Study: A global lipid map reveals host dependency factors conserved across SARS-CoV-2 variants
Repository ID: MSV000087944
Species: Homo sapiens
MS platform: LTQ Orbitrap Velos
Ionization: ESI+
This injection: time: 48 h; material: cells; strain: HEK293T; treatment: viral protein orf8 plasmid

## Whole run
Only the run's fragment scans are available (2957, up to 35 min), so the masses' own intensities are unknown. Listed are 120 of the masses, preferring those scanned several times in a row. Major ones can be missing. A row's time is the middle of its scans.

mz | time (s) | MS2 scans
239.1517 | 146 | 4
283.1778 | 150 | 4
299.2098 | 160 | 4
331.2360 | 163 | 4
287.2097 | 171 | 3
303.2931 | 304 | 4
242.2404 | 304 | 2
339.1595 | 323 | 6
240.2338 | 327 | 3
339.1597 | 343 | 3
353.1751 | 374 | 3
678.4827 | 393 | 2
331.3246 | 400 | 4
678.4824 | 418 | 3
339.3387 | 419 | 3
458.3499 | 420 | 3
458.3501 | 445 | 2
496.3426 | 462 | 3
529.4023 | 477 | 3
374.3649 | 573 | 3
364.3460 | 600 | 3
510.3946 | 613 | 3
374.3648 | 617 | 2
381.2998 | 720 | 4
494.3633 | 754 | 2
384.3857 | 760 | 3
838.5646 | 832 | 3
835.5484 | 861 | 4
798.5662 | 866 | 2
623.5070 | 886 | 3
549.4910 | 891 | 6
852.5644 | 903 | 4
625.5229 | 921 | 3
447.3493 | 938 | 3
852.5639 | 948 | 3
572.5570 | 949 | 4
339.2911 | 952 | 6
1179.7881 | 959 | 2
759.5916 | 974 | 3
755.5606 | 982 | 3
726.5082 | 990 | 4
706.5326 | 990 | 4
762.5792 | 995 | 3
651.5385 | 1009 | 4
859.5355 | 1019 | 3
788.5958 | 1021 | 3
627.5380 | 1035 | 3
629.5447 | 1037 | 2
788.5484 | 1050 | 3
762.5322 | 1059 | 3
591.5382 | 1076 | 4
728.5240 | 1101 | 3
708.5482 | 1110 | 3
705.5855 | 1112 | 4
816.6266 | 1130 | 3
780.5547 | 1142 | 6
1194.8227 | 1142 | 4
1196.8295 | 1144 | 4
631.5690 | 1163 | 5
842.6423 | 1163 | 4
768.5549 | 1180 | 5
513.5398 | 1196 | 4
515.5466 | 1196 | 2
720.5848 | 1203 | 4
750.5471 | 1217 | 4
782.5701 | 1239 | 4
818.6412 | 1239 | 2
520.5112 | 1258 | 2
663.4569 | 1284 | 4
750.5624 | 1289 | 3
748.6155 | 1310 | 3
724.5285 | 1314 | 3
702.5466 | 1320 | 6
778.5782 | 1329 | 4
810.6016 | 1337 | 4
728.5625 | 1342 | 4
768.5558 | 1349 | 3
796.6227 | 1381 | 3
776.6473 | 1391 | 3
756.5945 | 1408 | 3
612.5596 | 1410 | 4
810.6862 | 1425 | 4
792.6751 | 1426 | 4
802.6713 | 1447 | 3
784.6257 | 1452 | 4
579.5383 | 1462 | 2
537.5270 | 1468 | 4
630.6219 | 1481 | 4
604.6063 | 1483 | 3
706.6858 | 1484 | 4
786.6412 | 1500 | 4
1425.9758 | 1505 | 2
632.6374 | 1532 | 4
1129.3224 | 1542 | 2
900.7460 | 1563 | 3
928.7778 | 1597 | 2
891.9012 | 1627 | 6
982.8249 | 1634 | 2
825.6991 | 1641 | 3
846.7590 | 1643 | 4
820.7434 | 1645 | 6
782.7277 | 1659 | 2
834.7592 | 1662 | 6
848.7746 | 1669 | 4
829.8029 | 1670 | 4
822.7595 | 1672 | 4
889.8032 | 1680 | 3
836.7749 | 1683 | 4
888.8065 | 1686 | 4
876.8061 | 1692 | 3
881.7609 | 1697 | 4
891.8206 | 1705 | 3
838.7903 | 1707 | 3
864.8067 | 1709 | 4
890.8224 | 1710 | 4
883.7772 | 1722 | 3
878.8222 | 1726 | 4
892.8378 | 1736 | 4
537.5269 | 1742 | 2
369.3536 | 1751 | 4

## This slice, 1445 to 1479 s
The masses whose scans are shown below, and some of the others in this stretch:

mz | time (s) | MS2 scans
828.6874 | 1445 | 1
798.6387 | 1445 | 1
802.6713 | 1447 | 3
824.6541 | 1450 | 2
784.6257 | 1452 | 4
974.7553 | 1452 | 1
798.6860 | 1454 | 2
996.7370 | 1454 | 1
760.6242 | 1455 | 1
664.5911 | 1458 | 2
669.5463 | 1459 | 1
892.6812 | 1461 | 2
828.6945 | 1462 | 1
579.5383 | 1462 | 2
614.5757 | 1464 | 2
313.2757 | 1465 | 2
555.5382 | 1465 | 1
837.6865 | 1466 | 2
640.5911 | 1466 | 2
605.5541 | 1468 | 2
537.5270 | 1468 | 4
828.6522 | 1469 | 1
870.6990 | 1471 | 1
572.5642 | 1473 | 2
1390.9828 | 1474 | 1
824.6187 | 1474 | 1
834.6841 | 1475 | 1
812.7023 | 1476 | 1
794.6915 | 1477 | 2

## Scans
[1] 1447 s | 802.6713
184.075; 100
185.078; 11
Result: Level 3: PC O-38:1 | C46H92NO7P | [M+H]+. Sum composition; the individual chains are not resolved.
Annotated peaks: 184.075 C5H15NO4P+

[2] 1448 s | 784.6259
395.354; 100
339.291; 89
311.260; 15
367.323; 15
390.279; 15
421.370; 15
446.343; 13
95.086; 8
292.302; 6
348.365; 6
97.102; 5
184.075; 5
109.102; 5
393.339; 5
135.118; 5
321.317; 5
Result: [M+H]+ of PE O-40:3, C45H86NO7P. (p = 0.99).
Annotated peaks: 446.343 C24H49NO4P+ | 421.370 C27H49O3+ | 395.354 C25H47O3+ | 393.339 C25H45O3+ | 390.279 C20H41NO4P+ | 367.323 C23H43O3+ | 348.365 C24H46N+ | 339.291 C21H39O3+ | 321.317 C22H41O+ | 311.260 C19H35O3+ | 292.302 C20H38N+ | 184.075 C5H15NO4P+ | 135.118 C10H15+ | 109.102 C8H13+ | 97.102 C7H13+ | 95.086 C7H11+

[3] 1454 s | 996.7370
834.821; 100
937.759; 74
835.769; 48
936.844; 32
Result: Ion formula probably C54H103NNaO13+. This scan alone may not settle the call.

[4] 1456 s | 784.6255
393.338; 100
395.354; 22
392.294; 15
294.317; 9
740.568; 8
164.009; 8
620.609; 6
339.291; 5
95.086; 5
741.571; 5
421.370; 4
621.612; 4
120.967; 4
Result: Ion C45H87NO7P+, likely [M+H]+ of C45H86NO7P; structure open. (p = 0.99).
Annotated peaks: 421.370 C27H49O3+ | 395.354 C25H47O3+ | 393.338 C25H45O3+ | 392.294 C20H43NO4P+ | 339.291 C21H39O3+ | 294.317 C20H40N+ | 95.086 C7H11+

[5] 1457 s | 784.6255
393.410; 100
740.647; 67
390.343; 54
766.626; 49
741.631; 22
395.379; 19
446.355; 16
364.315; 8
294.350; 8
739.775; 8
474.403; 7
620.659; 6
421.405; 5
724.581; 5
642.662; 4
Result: Probably PE 40:1, C45H88NO8P, as [M+H-H2O]+. (p = 0.74).
Annotated peaks: 421.405 C28H53O2+ | 393.410 C27H53O+

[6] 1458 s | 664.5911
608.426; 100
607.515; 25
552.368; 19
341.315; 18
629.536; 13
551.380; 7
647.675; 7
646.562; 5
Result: Ion formula probably C41H78NO5+. This scan alone may not settle the call. Much of the strong signal is not assigned to this ion.

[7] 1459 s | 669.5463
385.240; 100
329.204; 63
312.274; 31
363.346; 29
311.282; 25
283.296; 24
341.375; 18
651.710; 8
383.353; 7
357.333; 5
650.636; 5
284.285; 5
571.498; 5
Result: Ion formula probably C41H74NaO5+. Another ion of the same compound would help confirm this.

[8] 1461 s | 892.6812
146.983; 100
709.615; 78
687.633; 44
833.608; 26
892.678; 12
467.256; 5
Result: Ion C50H96NNaO8P+, likely [M+Na]+ of C50H96NO8P; structure open. (p = 0.98). Class: Glycerophospholipids.
Annotated peaks: 892.678 C50H96NNaO8P+ (precursor) | 833.608 C47H87NaO8P+ loss of C3H9N | 687.633 C45H83O4+ | 467.256 C23H41NaO6P+ | 146.983 C2H5NaO4P+

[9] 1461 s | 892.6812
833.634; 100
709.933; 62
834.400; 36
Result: Ion C50H96NNaO8P+, likely [M+Na]+ of C50H96NO8P; structure open. This scan alone may not settle the call. (p = 0.91).
Annotated peaks: 833.634 C47H89NNaO7P+•

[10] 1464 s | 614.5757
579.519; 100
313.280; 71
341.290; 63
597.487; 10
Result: Ion formula probably C37H76NO5+. This scan alone may not settle the call.

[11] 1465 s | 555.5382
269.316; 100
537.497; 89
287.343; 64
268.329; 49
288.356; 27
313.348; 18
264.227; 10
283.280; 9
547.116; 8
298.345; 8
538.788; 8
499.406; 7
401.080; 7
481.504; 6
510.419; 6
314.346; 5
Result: Ion formula probably C35H71O4+. Another ion of the same compound would help confirm this. Much of the strong signal is not assigned to this ion.

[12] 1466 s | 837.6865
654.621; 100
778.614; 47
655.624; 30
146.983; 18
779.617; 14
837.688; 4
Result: Ion C47H95N2NaO6P+, likely [M+Na]+ of C47H95N2O6P; structure open. (p = 0.99).
Annotated peaks: 837.688 C47H95N2NaO6P+ (precursor) | 778.614 C44H86NNaO6P+ loss of C3H9N | 146.983 C2H5NaO4P+

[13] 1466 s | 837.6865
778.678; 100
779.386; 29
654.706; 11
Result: Ion C47H95N2NaO6P+, likely [M+Na]+ of C47H95N2O6P; structure open. This scan alone may not settle the call. (p = 0.75).
Annotated peaks: 778.678 C47H91N2O4P+•

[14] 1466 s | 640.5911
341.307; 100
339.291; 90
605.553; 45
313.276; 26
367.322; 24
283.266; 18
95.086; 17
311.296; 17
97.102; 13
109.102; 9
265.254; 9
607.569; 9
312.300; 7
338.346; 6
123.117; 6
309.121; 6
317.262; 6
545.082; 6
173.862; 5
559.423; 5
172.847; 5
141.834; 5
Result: Lipid: DG 18:0_18:1 (C39H74O5, [M+NH4]+).
Annotated peaks: 605.553 C39H73O4+ loss of H2O + NH3 | 367.322 C23H43O3+ | 341.307 C21H41O3+ | 339.291 C21H39O3+ | 313.276 C19H37O3+ | 311.296 C20H39O2+ | 265.254 C18H33O+ | 123.117 C9H15+ | 109.102 C8H13+ | 97.102 C7H13+ | 95.086 C7H11+

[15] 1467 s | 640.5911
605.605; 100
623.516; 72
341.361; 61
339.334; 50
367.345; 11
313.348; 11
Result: Ion formula probably C39H78NO5+. This scan alone may not settle the call. Much of the strong signal is not assigned to this ion.

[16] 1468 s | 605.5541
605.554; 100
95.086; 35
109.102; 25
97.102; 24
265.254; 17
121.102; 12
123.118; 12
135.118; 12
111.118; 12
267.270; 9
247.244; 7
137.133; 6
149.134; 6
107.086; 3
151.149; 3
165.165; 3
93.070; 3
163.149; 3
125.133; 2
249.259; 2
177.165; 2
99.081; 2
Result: Ion formula C39H73O4+; adduct and structure open. (p = 0.96).
Annotated peaks: 605.554 C39H73O4+ (precursor) | 267.270 C18H35O+ | 265.254 C18H33O+ | 249.259 C18H33+ | 247.244 C18H31+ | 177.165 C13H21+ | 165.165 C12H21+ | 163.149 C12H19+ | 151.149 C11H19+ | 149.134 C11H17+ | 137.133 C10H17+ | 135.118 C10H15+ | 125.133 C9H17+ | 123.118 C9H15+ | 121.102 C9H13+ | 111.118 C8H15+ | 109.102 C8H13+ | 107.086 C8H11+ | 99.081 C6H11O+ | 97.102 C7H13+ | 95.086 C7H11+ | 93.070 C7H9+

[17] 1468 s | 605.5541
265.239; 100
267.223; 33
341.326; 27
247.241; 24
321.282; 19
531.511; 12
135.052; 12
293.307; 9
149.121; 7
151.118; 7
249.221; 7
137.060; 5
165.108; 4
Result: Ion formula probably C39H73O4+. Much of the strong signal is not assigned to this ion.

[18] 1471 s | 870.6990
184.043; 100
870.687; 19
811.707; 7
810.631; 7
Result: Ion formula probably C50H97NO8P+. This scan alone may not settle the call.

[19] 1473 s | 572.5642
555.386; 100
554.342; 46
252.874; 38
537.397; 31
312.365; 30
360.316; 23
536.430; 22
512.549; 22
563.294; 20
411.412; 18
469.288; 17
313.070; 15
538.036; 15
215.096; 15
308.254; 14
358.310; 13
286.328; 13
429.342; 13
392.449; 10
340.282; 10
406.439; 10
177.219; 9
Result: Ion formula probably C35H74NO4+. This scan alone may not settle the call.

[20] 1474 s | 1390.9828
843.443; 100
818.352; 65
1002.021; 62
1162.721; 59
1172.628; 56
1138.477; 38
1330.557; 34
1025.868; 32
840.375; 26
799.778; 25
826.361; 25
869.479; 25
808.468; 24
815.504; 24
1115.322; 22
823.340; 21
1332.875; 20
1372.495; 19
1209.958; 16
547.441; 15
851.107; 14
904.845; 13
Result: Ion formula probably C75H142NO17P2+. This scan alone may not settle the call.

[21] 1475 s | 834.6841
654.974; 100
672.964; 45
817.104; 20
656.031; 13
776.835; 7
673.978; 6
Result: Ion formula probably C48H93NNaO8+. Another ion of the same compound would help confirm this.

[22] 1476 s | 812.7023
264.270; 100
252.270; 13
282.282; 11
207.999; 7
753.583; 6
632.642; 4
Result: HexCer 18:1;O2/24:0, C48H93NO8, [M+H]+; hexosylceramide by its class-specific fragments.
Annotated peaks: 264.270 C18H34N+ | 252.270 C17H34N+

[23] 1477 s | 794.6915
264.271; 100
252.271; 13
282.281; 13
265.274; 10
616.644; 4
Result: Ion C48H92NO7+, likely [M+H-H2O]+ of C48H93NO8; structure open. (p = 0.99).
Annotated peaks: 616.644 C42H82NO+ | 282.281 C18H36NO+ | 264.271 C18H34N+ | 252.271 C17H34N+

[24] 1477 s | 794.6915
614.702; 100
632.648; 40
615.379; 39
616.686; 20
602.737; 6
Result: Ion formula C48H92NO7+; adduct and structure open. This scan alone may not settle the call. Much of the strong signal is not assigned to this ion.

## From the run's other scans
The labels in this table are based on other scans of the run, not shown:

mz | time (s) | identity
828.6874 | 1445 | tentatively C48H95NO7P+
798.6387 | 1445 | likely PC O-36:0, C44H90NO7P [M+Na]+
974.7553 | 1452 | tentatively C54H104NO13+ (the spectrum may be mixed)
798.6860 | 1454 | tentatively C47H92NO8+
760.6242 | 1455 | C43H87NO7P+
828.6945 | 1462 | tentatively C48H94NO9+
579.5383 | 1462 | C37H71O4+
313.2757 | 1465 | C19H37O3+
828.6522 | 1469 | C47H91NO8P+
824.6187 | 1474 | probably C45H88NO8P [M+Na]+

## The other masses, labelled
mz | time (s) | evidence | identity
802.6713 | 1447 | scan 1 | PC O-38:1, C46H92NO7P [M+H]+
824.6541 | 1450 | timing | probably [M+Na]+ of the molecule that gives 802.6713 (PC O-38:1)
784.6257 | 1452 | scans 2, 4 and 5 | PE O-40:3, C45H86NO7P [M+H]+
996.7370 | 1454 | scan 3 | tentatively C54H103NNaO13+
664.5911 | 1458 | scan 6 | tentatively C41H78NO5+ (the spectrum may be mixed)
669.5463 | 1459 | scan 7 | tentatively C41H74NaO5+
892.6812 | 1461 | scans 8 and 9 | probably C50H96NO8P [M+Na]+
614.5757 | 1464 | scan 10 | tentatively C37H76NO5+
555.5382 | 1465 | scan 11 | tentatively C35H71O4+ (the spectrum may be mixed)
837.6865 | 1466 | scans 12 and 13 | probably C47H95N2O6P [M+Na]+
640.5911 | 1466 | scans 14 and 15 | DG 18:0_18:1, C39H74O5 [M+NH4]+
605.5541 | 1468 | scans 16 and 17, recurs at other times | C39H73O4+ (perhaps background, or a peak's tail)
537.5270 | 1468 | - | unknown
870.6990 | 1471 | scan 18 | tentatively C50H97NO8P+
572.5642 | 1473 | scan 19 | tentatively C35H74NO4+
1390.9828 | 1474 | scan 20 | tentatively C75H142NO17P2+
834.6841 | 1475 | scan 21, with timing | probably [M+Na]+ of the molecule that gives 812.7023 (HexCer 18:1;O2/24:0)
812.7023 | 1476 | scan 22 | HexCer 18:1;O2/24:0, C48H93NO8 [M+H]+
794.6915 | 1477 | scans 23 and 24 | probably C48H93NO8 [M+H-H2O]+

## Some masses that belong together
- At 1447 s, 2 masses probably come from one molecule, PC O-38:1 (C46H92NO7P): 802.6713 [M+H]+ and 824.6541 [M+Na]+.
- At 1476 s, 2 masses probably come from one molecule, HexCer 18:1;O2/24:0 (C48H93NO8): 812.7023 [M+H]+ and 834.6841 [M+Na]+.